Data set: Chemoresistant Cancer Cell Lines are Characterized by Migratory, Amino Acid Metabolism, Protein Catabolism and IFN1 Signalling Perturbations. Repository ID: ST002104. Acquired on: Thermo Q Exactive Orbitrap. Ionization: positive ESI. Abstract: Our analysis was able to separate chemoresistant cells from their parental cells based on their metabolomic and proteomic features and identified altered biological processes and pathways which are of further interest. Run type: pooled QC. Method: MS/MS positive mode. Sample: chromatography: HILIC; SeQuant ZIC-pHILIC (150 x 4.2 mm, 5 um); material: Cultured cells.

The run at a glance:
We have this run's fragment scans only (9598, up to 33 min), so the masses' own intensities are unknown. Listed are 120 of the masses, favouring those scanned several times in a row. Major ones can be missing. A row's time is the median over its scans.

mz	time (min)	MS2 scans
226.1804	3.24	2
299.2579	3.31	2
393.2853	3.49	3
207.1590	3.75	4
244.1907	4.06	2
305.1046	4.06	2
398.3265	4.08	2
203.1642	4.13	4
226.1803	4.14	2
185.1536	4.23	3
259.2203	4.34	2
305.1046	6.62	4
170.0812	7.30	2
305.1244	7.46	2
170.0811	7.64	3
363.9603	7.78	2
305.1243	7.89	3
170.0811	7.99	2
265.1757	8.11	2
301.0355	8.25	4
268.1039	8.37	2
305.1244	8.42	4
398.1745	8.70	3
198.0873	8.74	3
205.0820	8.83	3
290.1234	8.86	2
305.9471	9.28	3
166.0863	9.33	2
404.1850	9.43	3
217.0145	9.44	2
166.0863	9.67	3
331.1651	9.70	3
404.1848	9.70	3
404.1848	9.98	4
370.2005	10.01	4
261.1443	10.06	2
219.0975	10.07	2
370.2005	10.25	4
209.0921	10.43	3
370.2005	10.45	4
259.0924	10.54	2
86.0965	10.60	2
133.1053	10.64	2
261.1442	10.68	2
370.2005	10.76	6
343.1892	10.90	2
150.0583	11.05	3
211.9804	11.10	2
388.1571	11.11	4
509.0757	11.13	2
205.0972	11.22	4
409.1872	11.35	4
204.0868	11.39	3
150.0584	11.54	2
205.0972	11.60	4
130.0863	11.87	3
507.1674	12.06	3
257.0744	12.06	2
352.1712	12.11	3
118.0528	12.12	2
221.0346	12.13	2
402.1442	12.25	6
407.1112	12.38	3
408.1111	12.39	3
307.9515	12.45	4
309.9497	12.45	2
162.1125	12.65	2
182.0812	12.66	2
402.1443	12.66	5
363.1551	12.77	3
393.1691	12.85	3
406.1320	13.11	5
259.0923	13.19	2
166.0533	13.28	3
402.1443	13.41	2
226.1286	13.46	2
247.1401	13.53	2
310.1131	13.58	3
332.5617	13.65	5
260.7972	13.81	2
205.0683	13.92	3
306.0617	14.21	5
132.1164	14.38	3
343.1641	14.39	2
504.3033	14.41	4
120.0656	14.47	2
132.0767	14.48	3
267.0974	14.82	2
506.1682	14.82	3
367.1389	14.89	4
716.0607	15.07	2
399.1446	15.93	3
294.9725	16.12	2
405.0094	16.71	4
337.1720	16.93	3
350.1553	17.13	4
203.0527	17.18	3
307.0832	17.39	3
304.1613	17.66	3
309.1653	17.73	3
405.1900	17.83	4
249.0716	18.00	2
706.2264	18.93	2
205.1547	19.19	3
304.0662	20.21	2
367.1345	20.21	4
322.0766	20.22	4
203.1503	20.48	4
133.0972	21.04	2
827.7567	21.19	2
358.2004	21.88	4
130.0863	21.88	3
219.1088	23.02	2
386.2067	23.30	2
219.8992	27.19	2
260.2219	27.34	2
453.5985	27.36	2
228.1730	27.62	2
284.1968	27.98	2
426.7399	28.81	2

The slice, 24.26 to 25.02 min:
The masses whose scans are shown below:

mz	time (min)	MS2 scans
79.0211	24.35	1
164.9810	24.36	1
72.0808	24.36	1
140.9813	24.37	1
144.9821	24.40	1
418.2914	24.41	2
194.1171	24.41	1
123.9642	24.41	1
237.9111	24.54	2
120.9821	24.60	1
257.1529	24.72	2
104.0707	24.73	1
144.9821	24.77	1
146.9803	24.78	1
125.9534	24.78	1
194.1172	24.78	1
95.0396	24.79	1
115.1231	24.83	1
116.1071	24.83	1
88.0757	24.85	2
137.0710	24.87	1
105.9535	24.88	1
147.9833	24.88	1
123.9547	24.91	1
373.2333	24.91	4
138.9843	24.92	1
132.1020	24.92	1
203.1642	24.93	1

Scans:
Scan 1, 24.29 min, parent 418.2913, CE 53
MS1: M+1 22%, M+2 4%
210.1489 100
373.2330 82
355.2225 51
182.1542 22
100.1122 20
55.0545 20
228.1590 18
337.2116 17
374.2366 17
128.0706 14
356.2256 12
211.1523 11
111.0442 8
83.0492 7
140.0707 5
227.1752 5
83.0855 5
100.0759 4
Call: Tentative composition C20H40N3O6+. Estimated probability 0.68.
Peaks:
  55.0545 C4H7+
  83.0492 C5H7O+
  83.0855 C6H11+
  100.0759 C5H10NO+
  100.1122 C6H14N+
  111.0442 C6H7O2+
  128.0706 C6H10NO2+
  140.0707 C7H10NO2+
  182.1542 C11H20NO+
  210.1489 C12H20NO2+
  227.1752 C12H23N2O2+ (C8H17NO4 lost)
  228.1590 C12H22NO3+ (C8H18N2O3 lost)
  337.2116 C18H29N2O4+
  355.2225 C18H31N2O5+
  373.2330 C18H33N2O6+ (C2H7N lost)

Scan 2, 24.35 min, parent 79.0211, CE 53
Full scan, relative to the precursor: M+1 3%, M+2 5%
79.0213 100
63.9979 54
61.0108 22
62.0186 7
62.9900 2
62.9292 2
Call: [M+H]+ of C2H6OS; probably Dimethyl sulfoxide, C[S+](C)[O-] or a near isomer. Estimated probability 0.83.
Peaks:
  61.0108 C2H5S+ (H2O lost)
  62.9900 CH3OS+ (CH4 lost)
  79.0213 C2H7OS+ (precursor)
Chance of each structure for C2H6OS [M+H]+:
  0.45 Dimethyl sulfoxide, C[S+](C)[O-]
  0.55 not listed

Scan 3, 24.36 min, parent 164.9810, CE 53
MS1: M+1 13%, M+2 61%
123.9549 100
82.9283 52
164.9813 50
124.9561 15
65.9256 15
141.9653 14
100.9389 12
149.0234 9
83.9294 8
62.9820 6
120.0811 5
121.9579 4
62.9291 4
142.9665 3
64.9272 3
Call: Reads as inorganic or metal-containing ion. Estimated probability 0.80.

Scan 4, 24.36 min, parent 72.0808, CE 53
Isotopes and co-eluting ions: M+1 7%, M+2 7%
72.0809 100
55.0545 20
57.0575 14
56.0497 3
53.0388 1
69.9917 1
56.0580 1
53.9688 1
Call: Likely formula C4H9N ([M+H]+, ion C4H10N+). Estimated probability 0.90.
Peaks:
  55.0545 C4H7+ (NH3 lost)
  56.0497 C3H6N+ (CH4 lost)
  72.0809 C4H10N+ (precursor)
Chance of each structure:
  0.12 Pyrrolidine, C1CCNC1 as [M+H]+
  0.05 1-amino-2-methylpropan-2-ol, CC(C)(O)CN as [M+H-H2O]+
  0.83 not listed

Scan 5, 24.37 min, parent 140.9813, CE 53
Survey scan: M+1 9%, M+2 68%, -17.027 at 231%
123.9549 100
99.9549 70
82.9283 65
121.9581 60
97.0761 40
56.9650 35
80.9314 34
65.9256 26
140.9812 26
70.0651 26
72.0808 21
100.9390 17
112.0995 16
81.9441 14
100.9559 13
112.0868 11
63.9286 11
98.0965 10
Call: Reads as inorganic or metal-containing ion. Estimated probability 0.80.

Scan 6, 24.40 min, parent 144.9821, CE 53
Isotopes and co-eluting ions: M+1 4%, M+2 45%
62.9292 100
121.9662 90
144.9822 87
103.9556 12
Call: Reads as inorganic or metal-containing ion. Estimated probability 0.80.

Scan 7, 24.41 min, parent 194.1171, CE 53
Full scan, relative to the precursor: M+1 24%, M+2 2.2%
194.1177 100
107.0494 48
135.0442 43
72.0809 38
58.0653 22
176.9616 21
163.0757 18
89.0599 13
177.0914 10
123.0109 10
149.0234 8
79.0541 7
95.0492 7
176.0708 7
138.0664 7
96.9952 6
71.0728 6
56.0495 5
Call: Likely formula C11H15NO2 ([M+H]+, ion C11H16NO2+). Estimated probability 0.71.
Peaks:
  56.0495 C3H6N+ (C8H10O2 lost)
  58.0653 C3H8N+ (C8H8O2 lost)
  72.0809 C4H10N+ (C7H6O2 lost)
  79.0541 C6H7+ (C5H9NO2 lost)
  95.0492 C6H7O+ (C5H9NO lost)
  107.0494 C7H7O+ (C4H9NO lost)
  135.0442 C8H7O2+ (C3H9N lost)
  163.0757 C10H11O2+ (CH5N lost)
  177.0914 C11H13O2+ (NH3 lost)
  194.1177 C11H16NO2+ (precursor)

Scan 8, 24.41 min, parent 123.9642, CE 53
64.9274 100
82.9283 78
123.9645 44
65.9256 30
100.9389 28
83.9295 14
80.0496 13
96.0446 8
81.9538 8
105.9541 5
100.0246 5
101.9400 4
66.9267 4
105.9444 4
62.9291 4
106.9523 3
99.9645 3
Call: Reads as inorganic or metal-containing ion. Estimated probability 0.80. The spectrum may be mixed.

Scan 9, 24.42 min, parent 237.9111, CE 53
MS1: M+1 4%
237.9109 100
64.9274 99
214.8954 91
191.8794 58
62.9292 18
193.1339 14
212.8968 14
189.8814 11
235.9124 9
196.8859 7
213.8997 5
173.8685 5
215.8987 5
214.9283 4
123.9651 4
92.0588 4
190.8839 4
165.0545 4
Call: Reads as inorganic or metal-containing ion. Estimated probability 0.80.

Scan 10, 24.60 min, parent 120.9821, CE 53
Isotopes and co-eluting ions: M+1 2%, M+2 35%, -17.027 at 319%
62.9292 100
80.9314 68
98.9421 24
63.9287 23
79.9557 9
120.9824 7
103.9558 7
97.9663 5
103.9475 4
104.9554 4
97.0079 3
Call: Reads as inorganic or metal-containing ion. Estimated probability 0.80.

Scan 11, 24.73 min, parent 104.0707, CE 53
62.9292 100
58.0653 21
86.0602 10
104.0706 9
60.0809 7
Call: Likely formula C4H9NO2 ([M+H]+, ion C4H10NO2+). Much of the strong signal is not assigned to this ion. The spectrum may be mixed.

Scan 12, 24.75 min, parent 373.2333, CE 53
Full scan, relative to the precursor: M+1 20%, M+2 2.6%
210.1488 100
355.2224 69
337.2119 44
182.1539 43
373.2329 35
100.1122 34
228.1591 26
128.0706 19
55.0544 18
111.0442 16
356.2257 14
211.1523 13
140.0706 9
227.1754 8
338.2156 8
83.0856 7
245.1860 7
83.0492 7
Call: Composition C18H33N2O6+; not identified further. Estimated probability 0.98.
Peaks:
  55.0544 C4H7+
  83.0492 C5H7O+
  83.0856 C6H11+
  100.1122 C6H14N+
  111.0442 C6H7O2+
  128.0706 C6H10NO2+
  140.0706 C7H10NO2+
  182.1539 C11H20NO+ (C7H13NO5 lost)
  210.1488 C12H20NO2+ (C6H13NO4 lost)
  227.1754 C12H23N2O2+ (C6H10O4 lost)
  228.1591 C12H22NO3+ (C6H11NO3 lost)
  245.1860 C12H25N2O3+ (C6H8O3 lost)
  337.2119 C18H29N2O4+ (2 H2O lost)
  355.2224 C18H31N2O5+ (H2O lost)
  373.2329 C18H33N2O6+ (precursor)

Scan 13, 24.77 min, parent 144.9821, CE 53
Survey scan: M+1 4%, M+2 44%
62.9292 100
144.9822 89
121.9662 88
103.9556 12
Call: Reads as inorganic or metal-containing ion. Estimated probability 0.80.

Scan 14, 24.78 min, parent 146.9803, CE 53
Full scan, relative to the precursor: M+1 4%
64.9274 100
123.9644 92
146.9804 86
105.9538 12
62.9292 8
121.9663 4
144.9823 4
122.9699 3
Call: Reads as inorganic or metal-containing ion. Estimated probability 0.80.

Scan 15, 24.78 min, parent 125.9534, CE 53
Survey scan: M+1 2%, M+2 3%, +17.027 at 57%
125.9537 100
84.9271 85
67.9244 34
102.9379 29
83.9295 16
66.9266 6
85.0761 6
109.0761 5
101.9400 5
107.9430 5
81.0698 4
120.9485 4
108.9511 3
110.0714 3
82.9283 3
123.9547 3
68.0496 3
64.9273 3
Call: Reads as inorganic or metal-containing ion. Estimated probability 0.80.

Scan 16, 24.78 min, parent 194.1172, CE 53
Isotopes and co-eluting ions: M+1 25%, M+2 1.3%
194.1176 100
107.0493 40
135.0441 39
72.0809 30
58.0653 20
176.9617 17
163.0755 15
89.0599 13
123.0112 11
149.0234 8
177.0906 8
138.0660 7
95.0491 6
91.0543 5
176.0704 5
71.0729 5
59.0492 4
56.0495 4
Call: Likely formula C11H15NO2 ([M+H]+, ion C11H16NO2+). Estimated probability 0.84.
Peaks:
  56.0495 C3H6N+ (C8H10O2 lost)
  58.0653 C3H8N+ (C8H8O2 lost)
  59.0492 C3H7O+ (C8H9NO lost)
  72.0809 C4H10N+ (C7H6O2 lost)
  91.0543 C7H7+ (C4H9NO2 lost)
  95.0491 C6H7O+ (C5H9NO lost)
  107.0493 C7H7O+ (C4H9NO lost)
  135.0441 C8H7O2+ (C3H9N lost)
  163.0755 C10H11O2+ (CH5N lost)
  177.0906 C11H13O2+ (NH3 lost)
  194.1176 C11H16NO2+ (precursor)
Chance of each structure for C11H15NO2 [M+H]+:
  0.12 3,4-Methylenedioxy-N-methylamphetamine (MDMA), CNC(C)Cc1ccc2c(c1)OCO2
  0.88 not listed

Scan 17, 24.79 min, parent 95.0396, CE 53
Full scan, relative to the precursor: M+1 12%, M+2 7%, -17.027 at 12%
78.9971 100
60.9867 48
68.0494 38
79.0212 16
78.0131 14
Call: Neutral losses: NH3 to 78.0131.

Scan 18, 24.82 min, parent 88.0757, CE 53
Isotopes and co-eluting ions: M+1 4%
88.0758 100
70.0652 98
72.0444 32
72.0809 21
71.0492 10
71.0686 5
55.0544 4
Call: Composition C4H10NO+; not identified further. Estimated probability 0.96.
Peaks:
  70.0652 C4H8N+ (H2O lost)
  71.0492 C4H7O+ (NH3 lost)
  72.0444 C3H6NO+ (CH4 lost)
  88.0758 C4H10NO+ (precursor)

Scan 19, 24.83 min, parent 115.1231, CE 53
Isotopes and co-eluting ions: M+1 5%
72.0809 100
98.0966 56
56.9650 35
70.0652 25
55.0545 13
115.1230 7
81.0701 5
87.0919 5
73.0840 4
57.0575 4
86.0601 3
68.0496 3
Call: Likely formula C6H14N2 ([M+H]+, ion C6H15N2+). Estimated probability 0.91.
Peaks:
  55.0545 C4H7+ (C2H8N2 lost)
  70.0652 C4H8N+ (C2H7N lost)
  72.0809 C4H10N+ (C2H5N lost)
  87.0919 C4H11N2+ (C2H4 lost)
  98.0966 C6H12N+ (NH3 lost)
  115.1230 C6H15N2+ (precursor)

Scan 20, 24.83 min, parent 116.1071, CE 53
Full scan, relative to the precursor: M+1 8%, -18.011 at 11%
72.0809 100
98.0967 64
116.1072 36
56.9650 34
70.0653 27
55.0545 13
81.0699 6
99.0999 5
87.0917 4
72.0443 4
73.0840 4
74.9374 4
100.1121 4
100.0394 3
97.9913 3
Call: Composition C6H14NO+; not identified further. Estimated probability 1.00.
Peaks:
  55.0545 C4H7+ (C2H7NO lost)
  70.0653 C4H8N+ (C2H6O lost)
  72.0809 C4H10N+ (C2H4O lost)
  81.0699 C6H9+ (H2O + NH3 lost)
  98.0967 C6H12N+ (H2O lost)
  116.1072 C6H14NO+ (precursor)

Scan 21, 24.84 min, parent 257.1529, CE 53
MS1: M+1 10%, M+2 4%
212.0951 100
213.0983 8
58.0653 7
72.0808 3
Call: Neutral losses: C2H7N to 212.0951. Small ions: 58.0653 C3H8N+.

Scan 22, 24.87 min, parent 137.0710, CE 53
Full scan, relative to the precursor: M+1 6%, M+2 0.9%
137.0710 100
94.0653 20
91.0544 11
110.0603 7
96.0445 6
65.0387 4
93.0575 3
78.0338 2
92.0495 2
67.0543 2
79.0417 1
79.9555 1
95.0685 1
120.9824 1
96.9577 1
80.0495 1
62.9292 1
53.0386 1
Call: Tentative: 1-Methylnicotinamide (C7H9N2O, [M]+), c1cc[n+](C)cc1C(N)=O, or a close isomer. Compound class: Pyridines and derivatives.
Peaks:
  53.0386 C4H5+ (C3H4N2O lost)
  65.0387 C5H5+ (C2H4N2O lost)
  67.0543 C5H7+ (C2H2N2O lost)
  78.0338 C5H4N+ (C2H5NO lost)
  80.0495 C5H6N+ (C2H3NO lost)
  92.0495 C6H6N+ (CH3NO lost)
  94.0653 C6H8N+ (HNCO lost)
  96.0445 C5H6NO+ (C2H3N lost)
  110.0603 C6H8NO+ (HCN lost)
  137.0710 C7H9N2O+ (precursor)

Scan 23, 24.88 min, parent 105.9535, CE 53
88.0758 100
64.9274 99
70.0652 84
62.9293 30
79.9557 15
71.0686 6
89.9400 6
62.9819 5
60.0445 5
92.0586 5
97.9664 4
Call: Unknown. The spectrum may be mixed.

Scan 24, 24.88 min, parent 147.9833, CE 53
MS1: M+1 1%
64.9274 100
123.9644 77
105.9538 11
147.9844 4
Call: Reads as inorganic or metal-containing ion. Estimated probability 0.80.

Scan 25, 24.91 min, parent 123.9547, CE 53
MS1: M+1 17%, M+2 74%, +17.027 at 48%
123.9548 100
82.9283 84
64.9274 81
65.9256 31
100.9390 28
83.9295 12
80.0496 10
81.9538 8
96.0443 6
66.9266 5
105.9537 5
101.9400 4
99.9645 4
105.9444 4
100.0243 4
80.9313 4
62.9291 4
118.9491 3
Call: Reads as inorganic or metal-containing ion. Estimated probability 0.80.

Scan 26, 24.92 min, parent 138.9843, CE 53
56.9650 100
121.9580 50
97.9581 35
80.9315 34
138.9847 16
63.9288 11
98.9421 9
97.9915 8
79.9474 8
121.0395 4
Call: Reads as inorganic or metal-containing ion. Estimated probability 0.80. The spectrum may be mixed.

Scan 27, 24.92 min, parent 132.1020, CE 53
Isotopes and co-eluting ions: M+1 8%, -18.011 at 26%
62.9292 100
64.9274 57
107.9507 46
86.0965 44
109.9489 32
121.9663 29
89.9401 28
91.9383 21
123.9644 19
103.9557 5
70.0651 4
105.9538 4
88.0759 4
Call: Likely formula C6H13NO2 ([M+H]+, ion C6H14NO2+). Much of the strong signal is not assigned to this ion.

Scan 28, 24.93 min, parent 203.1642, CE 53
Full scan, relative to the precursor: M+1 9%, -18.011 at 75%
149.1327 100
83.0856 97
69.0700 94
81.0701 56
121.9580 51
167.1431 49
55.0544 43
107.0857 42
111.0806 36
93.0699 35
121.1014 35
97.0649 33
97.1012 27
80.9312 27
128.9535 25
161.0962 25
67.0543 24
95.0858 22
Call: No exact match. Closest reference: 12-Hydroxy lauric acid, O=C(O)CCCCCCCCCCCO ([M+H]+ 217.1798), shifted by -14.0157 (-CH2). 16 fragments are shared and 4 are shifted. So [M+H]+ of C11H22O3. The link is tentative.
Peaks:
  55.0544 C4H7+ (C7H16O3 lost)
  67.0543 C5H7+
  69.0700 C5H9+ (C6H14O3 lost)
  81.0701 C6H9+
  83.0856 C6H11+ (C5H12O3 lost)
  93.0699 C7H9+
  95.0858 C7H11+
  97.0649 C6H9O+
  97.1012 C7H13+ (C4H10O3 lost)
  107.0857 C8H11+
  111.0806 C7H11O+
  121.1014 C9H13+
  149.1327 C11H17+ (3 H2O lost)
  167.1431 C11H19O+ (2 H2O lost)

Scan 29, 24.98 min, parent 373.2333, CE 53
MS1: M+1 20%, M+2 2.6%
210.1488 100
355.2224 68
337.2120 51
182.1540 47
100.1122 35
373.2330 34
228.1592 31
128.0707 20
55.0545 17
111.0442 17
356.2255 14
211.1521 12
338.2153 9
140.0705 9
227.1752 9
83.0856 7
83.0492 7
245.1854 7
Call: Composition C18H33N2O6+; not identified further. Estimated probability 0.98.
Peaks:
  55.0545 C4H7+
  83.0492 C5H7O+
  83.0856 C6H11+
  100.1122 C6H14N+
  111.0442 C6H7O2+
  128.0707 C6H10NO2+
  140.0705 C7H10NO2+
  182.1540 C11H20NO+ (C7H13NO5 lost)
  210.1488 C12H20NO2+ (C6H13NO4 lost)
  227.1752 C12H23N2O2+ (C6H10O4 lost)
  228.1592 C12H22NO3+ (C6H11NO3 lost)
  245.1854 C12H25N2O3+ (C6H8O3 lost)
  337.2120 C18H29N2O4+ (2 H2O lost)
  355.2224 C18H31N2O5+ (H2O lost)
  373.2330 C18H33N2O6+ (precursor)

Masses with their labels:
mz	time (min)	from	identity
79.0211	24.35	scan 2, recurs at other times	likely Dimethyl sulfoxide or an isomer, C2H6OS [M+H]+, usually a lab contaminant (perhaps background, or a peak's tail)
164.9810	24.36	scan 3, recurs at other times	probably an inorganic or metal-containing ion (perhaps background, or a peak's tail)
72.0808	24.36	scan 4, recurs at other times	probably C4H9N [M+H]+ (perhaps background, or a peak's tail)
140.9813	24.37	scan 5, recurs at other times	probably an inorganic or metal-containing ion (perhaps background, or a peak's tail)
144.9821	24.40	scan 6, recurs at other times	probably an inorganic or metal-containing ion (perhaps background, or a peak's tail)
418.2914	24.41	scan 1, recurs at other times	tentatively C20H40N3O6+ (perhaps background, or a peak's tail)
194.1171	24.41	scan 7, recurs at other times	probably C11H15NO2 [M+H]+ (perhaps background, or a peak's tail)
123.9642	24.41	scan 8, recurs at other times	probably an inorganic or metal-containing ion (perhaps background, or a peak's tail)
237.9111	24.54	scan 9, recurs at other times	probably an inorganic or metal-containing ion (perhaps background, or a peak's tail)
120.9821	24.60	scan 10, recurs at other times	probably an inorganic or metal-containing ion (perhaps background, or a peak's tail)
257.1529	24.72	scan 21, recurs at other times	not assigned (perhaps background, or a peak's tail)
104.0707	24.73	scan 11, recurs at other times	probably C4H9NO2 [M+H]+ (the spectrum may be mixed) (perhaps background, or a peak's tail)
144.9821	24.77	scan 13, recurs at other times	probably an inorganic or metal-containing ion (perhaps background, or a peak's tail)
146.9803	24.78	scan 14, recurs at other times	probably an inorganic or metal-containing ion (perhaps background, or a peak's tail)
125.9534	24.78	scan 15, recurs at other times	probably an inorganic or metal-containing ion (perhaps background, or a peak's tail)
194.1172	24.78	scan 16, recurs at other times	probably C11H15NO2 [M+H]+ (perhaps background, or a peak's tail)
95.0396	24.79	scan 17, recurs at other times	not assigned (perhaps background, or a peak's tail)
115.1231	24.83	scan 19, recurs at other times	probably C6H14N2 [M+H]+ (perhaps background, or a peak's tail)
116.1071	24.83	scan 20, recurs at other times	C6H14NO+ (perhaps background, or a peak's tail)
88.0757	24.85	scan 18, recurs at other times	C4H10NO+ (perhaps background, or a peak's tail)
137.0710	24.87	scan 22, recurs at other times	tentatively 1-Methylnicotinamide or an isomer, C7H9N2O [M]+ (perhaps background, or a peak's tail)
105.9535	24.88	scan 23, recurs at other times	not assigned (perhaps background, or a peak's tail)
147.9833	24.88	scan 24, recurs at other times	probably an inorganic or metal-containing ion (perhaps background, or a peak's tail)
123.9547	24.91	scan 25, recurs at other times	probably an inorganic or metal-containing ion (perhaps background, or a peak's tail)
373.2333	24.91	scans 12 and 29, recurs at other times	C18H33N2O6+ (perhaps background, or a peak's tail)
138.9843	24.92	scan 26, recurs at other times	probably an inorganic or metal-containing ion (perhaps background, or a peak's tail)
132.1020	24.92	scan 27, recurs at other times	probably C6H13NO2 [M+H]+ (the spectrum may be mixed) (perhaps background, or a peak's tail)
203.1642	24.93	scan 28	probably C11H22O3 [M+H]+